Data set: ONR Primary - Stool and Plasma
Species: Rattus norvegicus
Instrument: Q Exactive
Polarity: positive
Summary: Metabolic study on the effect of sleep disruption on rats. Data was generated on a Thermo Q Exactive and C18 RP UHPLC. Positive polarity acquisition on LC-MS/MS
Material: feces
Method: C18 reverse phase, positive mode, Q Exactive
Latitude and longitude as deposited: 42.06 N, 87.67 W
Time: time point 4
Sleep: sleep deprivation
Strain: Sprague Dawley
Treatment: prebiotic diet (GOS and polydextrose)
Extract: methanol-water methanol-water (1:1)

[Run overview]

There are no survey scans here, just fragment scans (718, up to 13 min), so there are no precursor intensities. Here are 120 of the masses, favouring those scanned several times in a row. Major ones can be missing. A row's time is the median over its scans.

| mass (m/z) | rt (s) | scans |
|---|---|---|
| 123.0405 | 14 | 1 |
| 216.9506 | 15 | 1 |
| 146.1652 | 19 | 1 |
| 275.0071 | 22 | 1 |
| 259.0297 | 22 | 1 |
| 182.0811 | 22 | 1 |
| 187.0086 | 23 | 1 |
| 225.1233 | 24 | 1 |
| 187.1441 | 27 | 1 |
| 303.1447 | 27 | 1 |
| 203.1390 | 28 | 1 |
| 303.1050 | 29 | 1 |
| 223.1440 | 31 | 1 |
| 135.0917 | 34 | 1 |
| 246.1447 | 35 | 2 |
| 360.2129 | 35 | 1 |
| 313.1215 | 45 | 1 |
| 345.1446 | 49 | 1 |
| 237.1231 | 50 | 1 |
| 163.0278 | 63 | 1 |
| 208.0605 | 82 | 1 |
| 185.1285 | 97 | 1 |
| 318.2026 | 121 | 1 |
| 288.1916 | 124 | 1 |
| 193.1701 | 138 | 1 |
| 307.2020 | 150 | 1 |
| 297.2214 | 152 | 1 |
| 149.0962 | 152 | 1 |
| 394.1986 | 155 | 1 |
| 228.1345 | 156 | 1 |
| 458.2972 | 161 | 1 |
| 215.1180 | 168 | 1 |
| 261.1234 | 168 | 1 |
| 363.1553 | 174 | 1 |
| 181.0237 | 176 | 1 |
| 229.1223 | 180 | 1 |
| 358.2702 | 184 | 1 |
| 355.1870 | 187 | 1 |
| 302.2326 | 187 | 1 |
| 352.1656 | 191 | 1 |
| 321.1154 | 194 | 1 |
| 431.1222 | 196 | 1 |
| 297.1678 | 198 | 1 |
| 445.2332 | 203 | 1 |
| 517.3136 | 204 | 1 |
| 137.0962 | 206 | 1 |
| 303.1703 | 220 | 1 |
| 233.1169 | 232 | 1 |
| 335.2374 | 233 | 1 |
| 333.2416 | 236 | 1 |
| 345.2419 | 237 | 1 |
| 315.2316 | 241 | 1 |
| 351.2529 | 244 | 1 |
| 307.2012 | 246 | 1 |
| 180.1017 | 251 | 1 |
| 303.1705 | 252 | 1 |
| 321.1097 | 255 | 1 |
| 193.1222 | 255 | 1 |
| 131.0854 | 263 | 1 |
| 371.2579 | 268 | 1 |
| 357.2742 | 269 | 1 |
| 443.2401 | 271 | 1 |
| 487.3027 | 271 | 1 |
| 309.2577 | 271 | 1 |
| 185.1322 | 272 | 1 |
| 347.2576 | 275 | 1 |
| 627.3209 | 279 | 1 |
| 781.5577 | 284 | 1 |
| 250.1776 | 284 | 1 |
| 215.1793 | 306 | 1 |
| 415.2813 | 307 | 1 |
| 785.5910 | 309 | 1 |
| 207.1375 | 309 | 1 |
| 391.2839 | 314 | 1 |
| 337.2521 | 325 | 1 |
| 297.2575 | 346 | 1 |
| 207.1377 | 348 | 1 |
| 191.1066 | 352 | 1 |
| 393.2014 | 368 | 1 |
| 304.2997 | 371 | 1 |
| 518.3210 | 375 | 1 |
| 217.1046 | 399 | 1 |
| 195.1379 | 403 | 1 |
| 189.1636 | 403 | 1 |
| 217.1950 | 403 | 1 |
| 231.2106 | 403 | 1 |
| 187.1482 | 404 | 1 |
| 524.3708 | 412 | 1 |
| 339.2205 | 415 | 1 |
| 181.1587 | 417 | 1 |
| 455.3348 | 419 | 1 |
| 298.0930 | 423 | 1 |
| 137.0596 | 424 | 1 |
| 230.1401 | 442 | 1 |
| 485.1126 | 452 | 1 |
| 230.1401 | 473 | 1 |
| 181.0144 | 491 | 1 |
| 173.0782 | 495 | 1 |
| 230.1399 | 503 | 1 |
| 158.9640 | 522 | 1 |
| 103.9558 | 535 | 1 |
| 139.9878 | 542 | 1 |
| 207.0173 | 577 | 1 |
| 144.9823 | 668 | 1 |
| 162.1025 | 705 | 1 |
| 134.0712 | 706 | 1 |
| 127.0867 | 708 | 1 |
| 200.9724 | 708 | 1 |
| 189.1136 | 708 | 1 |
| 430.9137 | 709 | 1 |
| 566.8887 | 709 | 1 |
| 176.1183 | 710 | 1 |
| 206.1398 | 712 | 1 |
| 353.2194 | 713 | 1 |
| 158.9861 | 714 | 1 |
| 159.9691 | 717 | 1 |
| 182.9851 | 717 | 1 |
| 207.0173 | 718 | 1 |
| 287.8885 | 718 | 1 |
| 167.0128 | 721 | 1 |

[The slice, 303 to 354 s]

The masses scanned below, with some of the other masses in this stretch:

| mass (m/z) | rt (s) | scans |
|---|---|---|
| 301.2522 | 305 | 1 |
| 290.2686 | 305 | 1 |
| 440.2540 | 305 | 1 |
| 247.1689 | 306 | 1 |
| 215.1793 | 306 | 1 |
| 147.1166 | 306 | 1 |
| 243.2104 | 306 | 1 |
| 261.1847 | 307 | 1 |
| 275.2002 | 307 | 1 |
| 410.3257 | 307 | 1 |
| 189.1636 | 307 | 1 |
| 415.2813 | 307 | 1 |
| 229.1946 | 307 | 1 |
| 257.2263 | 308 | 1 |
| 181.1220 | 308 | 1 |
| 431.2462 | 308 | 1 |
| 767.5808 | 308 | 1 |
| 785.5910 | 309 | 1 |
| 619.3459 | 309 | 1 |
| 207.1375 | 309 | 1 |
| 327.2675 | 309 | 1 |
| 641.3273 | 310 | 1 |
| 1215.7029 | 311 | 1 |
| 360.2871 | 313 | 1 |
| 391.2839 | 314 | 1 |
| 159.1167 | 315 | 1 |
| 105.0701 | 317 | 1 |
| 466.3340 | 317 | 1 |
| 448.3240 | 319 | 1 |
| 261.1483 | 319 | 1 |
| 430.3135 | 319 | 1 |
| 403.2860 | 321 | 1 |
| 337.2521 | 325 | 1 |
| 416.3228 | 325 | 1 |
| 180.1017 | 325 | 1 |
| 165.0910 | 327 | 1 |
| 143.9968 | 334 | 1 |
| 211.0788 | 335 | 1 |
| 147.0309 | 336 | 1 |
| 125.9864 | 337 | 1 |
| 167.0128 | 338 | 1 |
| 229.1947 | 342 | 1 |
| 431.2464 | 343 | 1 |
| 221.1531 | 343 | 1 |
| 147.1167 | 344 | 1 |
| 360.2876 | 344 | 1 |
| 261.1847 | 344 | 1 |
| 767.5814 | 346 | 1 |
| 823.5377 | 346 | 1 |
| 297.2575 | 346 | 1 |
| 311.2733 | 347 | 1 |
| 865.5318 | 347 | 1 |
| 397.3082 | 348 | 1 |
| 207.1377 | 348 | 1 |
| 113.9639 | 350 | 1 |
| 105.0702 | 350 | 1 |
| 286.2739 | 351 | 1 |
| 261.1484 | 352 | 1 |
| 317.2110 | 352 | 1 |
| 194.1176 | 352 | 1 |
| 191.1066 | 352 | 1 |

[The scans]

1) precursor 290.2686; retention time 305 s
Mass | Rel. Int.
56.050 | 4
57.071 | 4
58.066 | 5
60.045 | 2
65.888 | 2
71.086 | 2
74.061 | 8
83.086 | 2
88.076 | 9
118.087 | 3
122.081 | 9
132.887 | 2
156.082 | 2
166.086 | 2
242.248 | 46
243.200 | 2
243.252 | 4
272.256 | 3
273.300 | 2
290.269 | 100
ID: Ion C16H36NO3+, likely [M+H]+ of C16H35NO3; structure open. Class: Organonitrogen compounds.
Peak assignments:
56.050 C3H6N+
57.071 C4H9+
58.066 C3H8N+
74.061 C3H8NO+
88.076 C4H10NO+
118.087 C5H12NO2+
122.081 C4H12NO3+
242.248 C15H32NO+ (loss of CH4O2)
290.269 C16H36NO3+ (precursor)
Chance of each structure for C16H35NO3 [M+H]+:
N,N-bis(2-hydroxyethyl)dodecan-1-amine oxide, CCCCCCCCCCCC[N+]([O-])(CCO)CCO: 0.49
none of these: 0.51

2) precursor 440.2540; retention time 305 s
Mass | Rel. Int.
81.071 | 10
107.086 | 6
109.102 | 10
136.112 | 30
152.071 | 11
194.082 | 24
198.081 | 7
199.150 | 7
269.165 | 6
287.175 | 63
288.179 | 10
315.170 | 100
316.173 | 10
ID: Ranked ion formulas (unconfirmed): C25H34N3O4+ 0.79. The first would be C25H33N3O4 as [M+H]+. Assuming C25H34N3O4+: assigned product ions: 315.170 C18H23N2O3+, 287.175 C17H23N2O2+, 269.165 C17H21N2O+, 194.082 C10H12NO3+, 152.071 C8H10NO2+, 136.112 C9H14N+, 109.102 C8H13+, 107.086 C8H11+, 81.071 C6H9+.

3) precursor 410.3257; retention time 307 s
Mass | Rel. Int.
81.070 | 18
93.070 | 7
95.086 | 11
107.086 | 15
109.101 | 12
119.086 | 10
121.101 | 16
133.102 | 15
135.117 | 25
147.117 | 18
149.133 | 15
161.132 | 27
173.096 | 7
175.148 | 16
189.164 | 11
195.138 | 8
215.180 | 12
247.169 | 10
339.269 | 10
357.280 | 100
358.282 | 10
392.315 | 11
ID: [M+NH4]+ of C24H40O4; probably Deoxycholic acid, CC(CCC(=O)O)C1CCC2C3CCC4CC(O)CCC4(C)C3CC(O)C12C or a near isomer. Class: Steroids and steroid derivatives.
Peak assignments:
81.070 C6H9+
93.070 C7H9+
95.086 C7H11+
107.086 C8H11+
109.101 C8H13+
119.086 C9H11+
121.101 C9H13+
133.102 C10H13+
135.117 C10H15+
147.117 C11H15+
149.133 C11H17+
161.132 C12H17+
173.096 C12H13O+
175.148 C13H19+
189.164 C14H21+
195.138 C12H19O2+
215.180 C16H23+
339.269 C24H35O+
357.280 C24H37O2+ (loss of 2 H2O + NH3)
Chance of each structure for C24H40O4 [M+NH4]+:
Deoxycholic acid, CC(CCC(=O)O)C1CCC2C3CCC4CC(O)CCC4(C)C3CC(O)C12C: 0.26
Hyodeoxycholic acid, CC(CCC(=O)O)C1CCC2C3CC(O)C4CC(O)CCC4(C)C3CCC12C: 0.08
ChenoDeoxyCholic acid, CC(CCC(=O)O)C1CCC2C3C(O)CC4CC(O)CCC4(C)C3CCC12C: 0.08
CC(CCC(=O)O)C1CCC2C3CCC4CC(O)CCC4(C)C3C(O)CC12C: 0.04
11beta,12beta-Dihydroxy-5beta-cholan-24-oic Acid, CC(CCC(=O)O)C1CCC2C3CCC4CCCCC4(C)C3C(O)C(O)C12C: 0.04
none of these: 0.50

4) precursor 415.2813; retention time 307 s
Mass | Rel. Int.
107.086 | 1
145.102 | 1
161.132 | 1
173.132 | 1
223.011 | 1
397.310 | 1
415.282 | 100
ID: Elutes with scan 3, and together they fit one molecule, C24H40O4, as [M+NH4]+ there and [M+Na]+ here. So this ion is probably C24H40NaO4+.
Peak assignments:
107.086 C8H11+
145.102 C11H13+
161.132 C12H17+
173.132 C13H17+
415.282 C24H40NaO4+ (precursor)

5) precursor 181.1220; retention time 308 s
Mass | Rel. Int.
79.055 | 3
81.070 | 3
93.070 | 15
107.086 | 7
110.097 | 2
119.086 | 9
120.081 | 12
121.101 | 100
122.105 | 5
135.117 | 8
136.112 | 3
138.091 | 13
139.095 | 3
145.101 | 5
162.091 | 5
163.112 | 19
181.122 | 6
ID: Losses from the precursor: H2O to 163.112, C2H4O2 to 121.101. Ranked ion formulas (unconfirmed): C11H17O2+ 0.92. Assuming C11H17O2+: fragments: 163.112 C11H15O+, 145.101 C11H13+, 135.117 C10H15+, 121.101 C9H13+, 119.086 C9H11+, 107.086 C8H11+, 93.070 C7H9+.

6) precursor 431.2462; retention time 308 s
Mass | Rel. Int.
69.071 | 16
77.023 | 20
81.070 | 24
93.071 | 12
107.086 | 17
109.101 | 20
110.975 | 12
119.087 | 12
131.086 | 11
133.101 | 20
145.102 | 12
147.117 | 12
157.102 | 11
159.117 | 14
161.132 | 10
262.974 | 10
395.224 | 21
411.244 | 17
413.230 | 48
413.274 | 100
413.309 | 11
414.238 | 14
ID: Fragments with one fitting formula: 159.117 C12H15+, 157.102 C12H13+, 147.117 C11H15+, 145.102 C11H13+, 133.101 C10H13+, 131.086 C10H11+, 109.101 C8H13+, 107.086 C8H11+, 93.071 C7H9+, 81.070 C6H9+, 69.071 C5H9+.

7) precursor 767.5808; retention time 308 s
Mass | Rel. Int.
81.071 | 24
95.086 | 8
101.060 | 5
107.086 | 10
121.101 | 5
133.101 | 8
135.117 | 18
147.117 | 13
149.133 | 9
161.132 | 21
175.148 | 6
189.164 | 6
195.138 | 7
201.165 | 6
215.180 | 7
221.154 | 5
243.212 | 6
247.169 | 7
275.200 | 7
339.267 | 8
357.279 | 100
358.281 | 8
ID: Tentatively CC(CCC(=O)OC1CCC2(C)C(CCC3C2CC(O)C2(C)C(C(C)CCC(=O)O)CCC32)C1)C1CCC2C3CCC4CC(O)CCC4(C)C3CC(O)C12C or a related isomer (C48H78O7, [M+H]+). Class: Steroids and steroid derivatives.
Peak assignments:
81.071 C6H9+
95.086 C7H11+
101.060 C5H9O2+
107.086 C8H11+
121.101 C9H13+
133.101 C10H13+
135.117 C10H15+
147.117 C11H15+
149.133 C11H17+
161.132 C12H17+
175.148 C13H19+
189.164 C14H21+
195.138 C12H19O2+
201.165 C15H21+
215.180 C16H23+
221.154 C14H21O2+
243.212 C18H27+
247.169 C16H23O2+
357.279 C24H37O2+

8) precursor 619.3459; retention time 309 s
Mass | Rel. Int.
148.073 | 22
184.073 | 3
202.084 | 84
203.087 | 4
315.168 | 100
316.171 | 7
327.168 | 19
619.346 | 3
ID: [M+Na]+ of C33H48N4O6, probably Stercobilinogen, CCC1C(=O)NC(Cc2[nH]c(Cc3[nH]c(CC4NC(=O)C(C)C4CC)c(C)c3CCC(=O)O)c(CCC(=O)O)c2C)C1C.
Peak assignments:
148.073 C7H11NNaO+
202.084 C10H13NNaO2+
619.346 C33H48N4NaO6+ (precursor)
Chance of each structure for C33H48N4O6 [M+Na]+:
Stercobilinogen, CCC1C(=O)NC(Cc2[nH]c(Cc3[nH]c(CC4NC(=O)C(C)C4CC)c(C)c3CCC(=O)O)c(CCC(=O)O)c2C)C1C: 0.77
none of these: 0.23

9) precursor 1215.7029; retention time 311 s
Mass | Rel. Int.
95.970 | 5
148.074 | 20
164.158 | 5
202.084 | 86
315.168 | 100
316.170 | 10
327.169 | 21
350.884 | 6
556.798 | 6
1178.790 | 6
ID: Comes out with scan 8, and together they fit one molecule, C33H48N4O6, as [M+Na]+ there and [2M+Na]+ here. The ion is then C66H96N8NaO12+.
Peak assignments:
148.074 C7H11NNaO+

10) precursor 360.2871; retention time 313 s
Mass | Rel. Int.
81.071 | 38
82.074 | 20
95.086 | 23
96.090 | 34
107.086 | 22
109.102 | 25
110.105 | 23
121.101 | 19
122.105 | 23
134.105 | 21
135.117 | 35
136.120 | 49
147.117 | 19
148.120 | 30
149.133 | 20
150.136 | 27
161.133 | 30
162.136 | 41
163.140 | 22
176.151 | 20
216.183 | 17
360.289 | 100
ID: Fragments with one fitting formula: 149.133 C11H17+, 147.117 C11H15+, 135.117 C10H15+, 121.101 C9H13+, 109.102 C8H13+, 107.086 C8H11+, 95.086 C7H11+, 81.071 C6H9+.

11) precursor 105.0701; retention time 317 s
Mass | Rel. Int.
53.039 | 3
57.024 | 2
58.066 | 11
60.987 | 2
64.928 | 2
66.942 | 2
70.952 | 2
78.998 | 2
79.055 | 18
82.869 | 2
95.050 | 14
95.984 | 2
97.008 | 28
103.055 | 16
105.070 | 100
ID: The ion is C8H9+.

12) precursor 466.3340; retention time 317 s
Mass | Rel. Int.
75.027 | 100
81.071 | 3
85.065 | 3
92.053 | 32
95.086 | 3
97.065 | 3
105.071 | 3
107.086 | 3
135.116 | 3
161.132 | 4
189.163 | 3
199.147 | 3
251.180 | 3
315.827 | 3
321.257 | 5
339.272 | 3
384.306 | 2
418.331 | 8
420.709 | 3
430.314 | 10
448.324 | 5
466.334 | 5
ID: Tentatively CSCCNC(=O)CCC(C)C1CCC2C3CCC4CC(O)CCC4(C)C3CC(O)C12C or a related isomer (C27H47NO3S, [M+H]+). Class: Steroids and steroid derivatives.
Peak assignments:
75.027 C3H7S+
92.053 C3H10NS+
161.132 C12H17+
321.257 C24H33+
430.314 C27H44NOS+ (loss of 2 H2O)
448.324 C27H46NO2S+ (loss of H2O)
466.334 C27H48NO3S+ (precursor)
Chance of each structure for C27H47NO3S [M+H]+:
CSCCNC(=O)CCC(C)C1CCC2C3CCC4CC(O)CCC4(C)C3CC(O)C12C: 0.31
CSCCNC(=O)CCC(C)C1CCC2C3C(O)CC4CC(O)CCC4(C)C3CCC12C: 0.19
none of these: 0.50

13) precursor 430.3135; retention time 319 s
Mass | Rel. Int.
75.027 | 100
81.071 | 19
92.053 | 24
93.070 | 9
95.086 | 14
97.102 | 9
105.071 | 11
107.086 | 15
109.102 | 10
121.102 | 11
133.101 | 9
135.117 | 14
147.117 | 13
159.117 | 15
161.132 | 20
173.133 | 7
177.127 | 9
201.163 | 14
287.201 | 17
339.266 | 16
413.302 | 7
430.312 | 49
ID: Appears at about the same time as scan 12, and together they fit one molecule, C27H47NO3S, as [M+H]+ there and [M+H-2H2O]+ here. That would make the ion C27H44NOS+.
Peak assignments:
75.027 C3H7S+
81.071 C6H9+
92.053 C3H10NS+
93.070 C7H9+
95.086 C7H11+
97.102 C7H13+
105.071 C8H9+
107.086 C8H11+
109.102 C8H13+
121.102 C9H13+
133.101 C10H13+
135.117 C10H15+
147.117 C11H15+
159.117 C12H15+
161.132 C12H17+
173.133 C13H17+
177.127 C12H17O+
201.163 C15H21+
430.312 C27H44NOS+ (precursor)
Chance of each structure for C27H47NO3S [M+H-2H2O]+:
CSCCNC(=O)CCC(C)C1CCC2C3C(O)CC4CC(O)CCC4(C)C3CCC12C: 0.24
CSCCNC(=O)CCC(C)C1CCC2C3CC(O)C4CC(O)CCC4(C)C3CCC12C (in silico): 0.11
CSCCNC(=O)CCC(C)C1CCC2C3CCC4CC(O)CCC4(C)C3CC(O)C12C: 0.04
none of these: 0.61

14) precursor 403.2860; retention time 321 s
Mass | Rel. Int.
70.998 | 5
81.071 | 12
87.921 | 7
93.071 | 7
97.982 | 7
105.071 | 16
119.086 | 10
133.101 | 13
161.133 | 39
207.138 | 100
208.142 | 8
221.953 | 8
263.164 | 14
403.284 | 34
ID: Fragments with one fitting formula: 161.133 C12H17+, 133.101 C10H13+, 119.086 C9H11+, 105.071 C8H9+, 93.071 C7H9+, 81.071 C6H9+.

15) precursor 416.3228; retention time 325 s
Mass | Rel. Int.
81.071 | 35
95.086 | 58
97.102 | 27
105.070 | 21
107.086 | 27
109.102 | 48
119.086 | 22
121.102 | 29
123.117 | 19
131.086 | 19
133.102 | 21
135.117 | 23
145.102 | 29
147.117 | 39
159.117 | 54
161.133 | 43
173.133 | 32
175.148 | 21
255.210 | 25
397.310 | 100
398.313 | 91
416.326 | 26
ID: Best ion formula, uncertain: C27H43O3+. The selected precursor is its M+1 isotope peak.

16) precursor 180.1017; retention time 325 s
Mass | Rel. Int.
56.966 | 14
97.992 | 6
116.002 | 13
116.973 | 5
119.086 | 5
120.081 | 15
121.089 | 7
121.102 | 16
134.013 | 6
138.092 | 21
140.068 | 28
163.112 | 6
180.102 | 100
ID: The ion is C10H14NO2+.

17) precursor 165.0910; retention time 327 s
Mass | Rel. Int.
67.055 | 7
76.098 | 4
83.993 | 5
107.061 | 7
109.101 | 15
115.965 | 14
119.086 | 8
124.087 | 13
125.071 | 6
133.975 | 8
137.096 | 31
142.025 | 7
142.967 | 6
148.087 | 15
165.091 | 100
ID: The ion is C10H13O2+. A better scan would help confirm this.

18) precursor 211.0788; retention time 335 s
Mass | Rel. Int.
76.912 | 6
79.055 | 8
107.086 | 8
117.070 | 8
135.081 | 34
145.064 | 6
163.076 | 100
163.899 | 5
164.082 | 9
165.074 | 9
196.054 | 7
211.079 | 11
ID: Ion C11H15O2S+, likely [M+H]+ of C11H14O2S; structure open.
Peak assignments:
79.055 C6H7+
107.086 C8H11+
117.070 C9H9+ (loss of C2H6O2S)
135.081 C9H11O+ (loss of C2H4OS)
145.064 C10H9O+
163.076 C10H11O2+ (loss of CH4S)
165.074 C10H13S+ (loss of CH2O2)
211.079 C11H15O2S+ (precursor)

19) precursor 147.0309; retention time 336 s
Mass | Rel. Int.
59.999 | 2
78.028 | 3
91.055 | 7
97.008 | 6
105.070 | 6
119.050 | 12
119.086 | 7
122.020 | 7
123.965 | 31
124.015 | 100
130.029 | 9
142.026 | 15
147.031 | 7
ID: No confident match or formula.

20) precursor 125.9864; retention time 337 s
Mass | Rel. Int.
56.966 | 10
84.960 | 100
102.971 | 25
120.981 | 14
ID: Probably not a sample metabolite as such: calcium adduct ion, CaC3H4NO2+.

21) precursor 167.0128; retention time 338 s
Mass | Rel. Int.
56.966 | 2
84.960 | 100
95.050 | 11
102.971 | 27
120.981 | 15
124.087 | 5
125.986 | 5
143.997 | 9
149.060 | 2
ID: Likely inorganic or metal-containing ion.

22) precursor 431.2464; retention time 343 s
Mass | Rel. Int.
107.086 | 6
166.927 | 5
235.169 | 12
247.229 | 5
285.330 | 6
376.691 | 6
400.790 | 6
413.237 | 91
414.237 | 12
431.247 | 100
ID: Losses from the precursor: H2O to 413.237. Fragments with one fitting formula: 107.086 C8H11+. Ranked ion formulas (unconfirmed): C25H36ClN2O2+ 0.29.

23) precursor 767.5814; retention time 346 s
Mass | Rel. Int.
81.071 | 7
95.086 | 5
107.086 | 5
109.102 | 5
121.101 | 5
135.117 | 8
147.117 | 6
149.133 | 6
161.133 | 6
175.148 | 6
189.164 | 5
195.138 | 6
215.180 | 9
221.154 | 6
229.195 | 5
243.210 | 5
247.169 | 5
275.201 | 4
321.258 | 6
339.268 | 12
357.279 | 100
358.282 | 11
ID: Tentatively CC(CCC(=O)OC1CCC2(C)C(CCC3C2CC(O)C2(C)C(C(C)CCC(=O)O)CCC32)C1)C1CCC2C3CCC4CC(O)CCC4(C)C3CC(O)C12C or a related isomer (C48H78O7, [M+H]+). Class: Steroids and steroid derivatives.
Peak assignments:
81.071 C6H9+
95.086 C7H11+
107.086 C8H11+
109.102 C8H13+
121.101 C9H13+
135.117 C10H15+
147.117 C11H15+
149.133 C11H17+
161.133 C12H17+
175.148 C13H19+
189.164 C14H21+
195.138 C12H19O2+
215.180 C16H23+
221.154 C14H21O2+
229.195 C17H25+
243.210 C18H27+
247.169 C16H23O2+
275.201 C18H27O2+
321.258 C24H33+
339.268 C24H35O+
357.279 C24H37O2+

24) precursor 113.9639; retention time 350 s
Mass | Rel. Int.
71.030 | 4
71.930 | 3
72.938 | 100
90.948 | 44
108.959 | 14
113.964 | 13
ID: Probably not a sample metabolite as such: iron adduct ion, FeC2H4NO+.

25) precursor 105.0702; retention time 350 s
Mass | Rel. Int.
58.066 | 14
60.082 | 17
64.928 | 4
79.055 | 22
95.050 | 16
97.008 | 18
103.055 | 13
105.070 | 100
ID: The ion is C8H9+.

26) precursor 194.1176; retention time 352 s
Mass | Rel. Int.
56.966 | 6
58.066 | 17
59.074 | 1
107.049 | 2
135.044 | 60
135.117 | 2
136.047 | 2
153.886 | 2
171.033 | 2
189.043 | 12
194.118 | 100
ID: [M]+ of C11H16NO2; best candidate, uncertain: (4-carboxyphenyl)methyl-trimethylazanium, C[N+](C)(C)Cc1ccc(C(=O)O)cc1.
Peak assignments:
58.066 C3H8N+
135.044 C8H7O2+ (loss of C3H9N)
194.118 C11H16NO2+ (precursor)
Chance of each structure for C11H16NO2 [M]+:
(4-carboxyphenyl)methyl-trimethylazanium, C[N+](C)(C)Cc1ccc(C(=O)O)cc1: 0.56
(3-carboxyphenyl)methyl-trimethylazanium, C[N+](C)(C)Cc1cccc(C(=O)O)c1: 0.06
none of these: 0.38

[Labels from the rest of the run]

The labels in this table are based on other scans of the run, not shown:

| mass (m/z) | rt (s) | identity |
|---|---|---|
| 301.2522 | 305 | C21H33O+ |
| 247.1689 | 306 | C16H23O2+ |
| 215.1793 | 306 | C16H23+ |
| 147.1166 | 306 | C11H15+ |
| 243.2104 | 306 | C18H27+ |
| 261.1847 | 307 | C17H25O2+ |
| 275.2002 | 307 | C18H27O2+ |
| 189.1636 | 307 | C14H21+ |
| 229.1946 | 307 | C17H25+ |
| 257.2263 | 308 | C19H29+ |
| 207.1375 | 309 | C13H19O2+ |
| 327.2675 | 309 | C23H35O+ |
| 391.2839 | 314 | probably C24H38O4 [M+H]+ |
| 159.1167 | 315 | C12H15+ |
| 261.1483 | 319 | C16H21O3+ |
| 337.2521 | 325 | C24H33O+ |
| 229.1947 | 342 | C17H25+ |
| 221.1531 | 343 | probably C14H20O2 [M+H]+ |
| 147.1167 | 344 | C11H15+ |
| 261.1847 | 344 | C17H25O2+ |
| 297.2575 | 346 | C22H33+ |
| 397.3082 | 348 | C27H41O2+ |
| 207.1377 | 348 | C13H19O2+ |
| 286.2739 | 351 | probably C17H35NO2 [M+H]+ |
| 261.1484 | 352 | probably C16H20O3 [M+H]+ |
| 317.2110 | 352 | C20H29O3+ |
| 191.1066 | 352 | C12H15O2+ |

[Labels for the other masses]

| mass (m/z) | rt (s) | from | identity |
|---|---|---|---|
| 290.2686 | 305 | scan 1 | probably C16H35NO3 [M+H]+ |
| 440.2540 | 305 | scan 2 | unassigned |
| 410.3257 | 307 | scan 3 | likely Deoxycholic acid or an isomer, C24H40O4 [M+NH4]+ |
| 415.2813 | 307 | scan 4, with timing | probably [M+Na]+ of the molecule that gives 410.3257 (likely Deoxycholic acid or an isomer) |
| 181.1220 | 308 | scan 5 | unassigned |
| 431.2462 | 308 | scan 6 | unassigned |
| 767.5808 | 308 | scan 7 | tentatively CC(CCC(=O)OC1CCC2(C)C(CCC3C2CC(O)C2(C)C(C(C)CCC(=O)O)CCC32)C1)C1CCC2C3CCC4CC(O)CCC4(C)C3CC(O)C12C or an isomer, C48H78O7 [M+H]+ |
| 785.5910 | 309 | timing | probably [2M+H]+ of the molecule that gives 410.3257 (likely Deoxycholic acid or an isomer) |
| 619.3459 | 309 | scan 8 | likely Stercobilinogen, C33H48N4O6 [M+Na]+ |
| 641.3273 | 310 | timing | probably [M+2Na-H]+ of the molecule that gives 619.3459 (likely Stercobilinogen) |
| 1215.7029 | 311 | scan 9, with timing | probably [2M+Na]+ of the molecule that gives 619.3459 (likely Stercobilinogen) |
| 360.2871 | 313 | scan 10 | unassigned |
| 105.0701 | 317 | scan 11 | probably C8H9+ |
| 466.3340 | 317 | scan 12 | tentatively CSCCNC(=O)CCC(C)C1CCC2C3CCC4CC(O)CCC4(C)C3CC(O)C12C or an isomer, C27H47NO3S [M+H]+ |
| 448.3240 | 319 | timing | probably [M+H-H2O]+ of the molecule that gives 466.3340 (C27H47NO3S) |
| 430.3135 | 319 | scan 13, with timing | probably [M+H-2H2O]+ of the molecule that gives 466.3340 (C27H47NO3S) |
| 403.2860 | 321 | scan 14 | unassigned |
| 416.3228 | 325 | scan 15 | perhaps an isotope peak of C27H43O3+ |
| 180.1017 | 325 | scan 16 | probably C10H14NO2+ |
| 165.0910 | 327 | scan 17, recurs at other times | probably C10H13O2+ (perhaps background, or a peak's tail) |
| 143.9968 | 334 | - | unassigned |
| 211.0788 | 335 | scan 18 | probably C11H14O2S [M+H]+ |
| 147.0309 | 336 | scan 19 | unassigned |
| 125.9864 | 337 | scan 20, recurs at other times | probably a calcium adduct ion (perhaps background, or a peak's tail) |
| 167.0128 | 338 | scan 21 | probably an inorganic or metal-containing ion |
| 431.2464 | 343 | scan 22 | unassigned |
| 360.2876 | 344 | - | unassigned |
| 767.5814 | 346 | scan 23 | tentatively CC(CCC(=O)OC1CCC2(C)C(CCC3C2CC(O)C2(C)C(C(C)CCC(=O)O)CCC32)C1)C1CCC2C3CCC4CC(O)CCC4(C)C3CC(O)C12C or an isomer, C48H78O7 [M+H]+ |
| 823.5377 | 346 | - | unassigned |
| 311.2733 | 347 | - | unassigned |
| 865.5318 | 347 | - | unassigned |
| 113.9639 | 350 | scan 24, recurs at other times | probably an iron adduct ion (perhaps background, or a peak's tail) |
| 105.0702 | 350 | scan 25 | probably C8H9+ |
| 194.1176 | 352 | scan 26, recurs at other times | tentatively (4-carboxyphenyl)methyl-trimethylazanium, C11H16NO2 [M]+, usually a lab contaminant (perhaps background, or a peak's tail) |

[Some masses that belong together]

- At 307 s, 3 masses probably come from one molecule, likely Deoxycholic acid or an isomer (C24H40O4): 410.3257 [M+NH4]+, 415.2813 [M+Na]+ and 785.5910 [2M+H]+.
- At 309 s, 3 masses probably come from one molecule, likely Stercobilinogen (C33H48N4O6): 619.3459 [M+Na]+, 641.3273 [M+2Na-H]+ and 1215.7029 [2M+Na]+.
- At 317 s, 3 masses probably come from one molecule, tentatively CSCCNC(=O)CCC(C)C1CCC2C3CCC4CC(O)CCC4(C)C3CC(O)C12C or an isomer (C27H47NO3S): 466.3340 [M+H]+, 448.3240 [M+H-H2O]+ and 430.3135 [M+H-2H2O]+.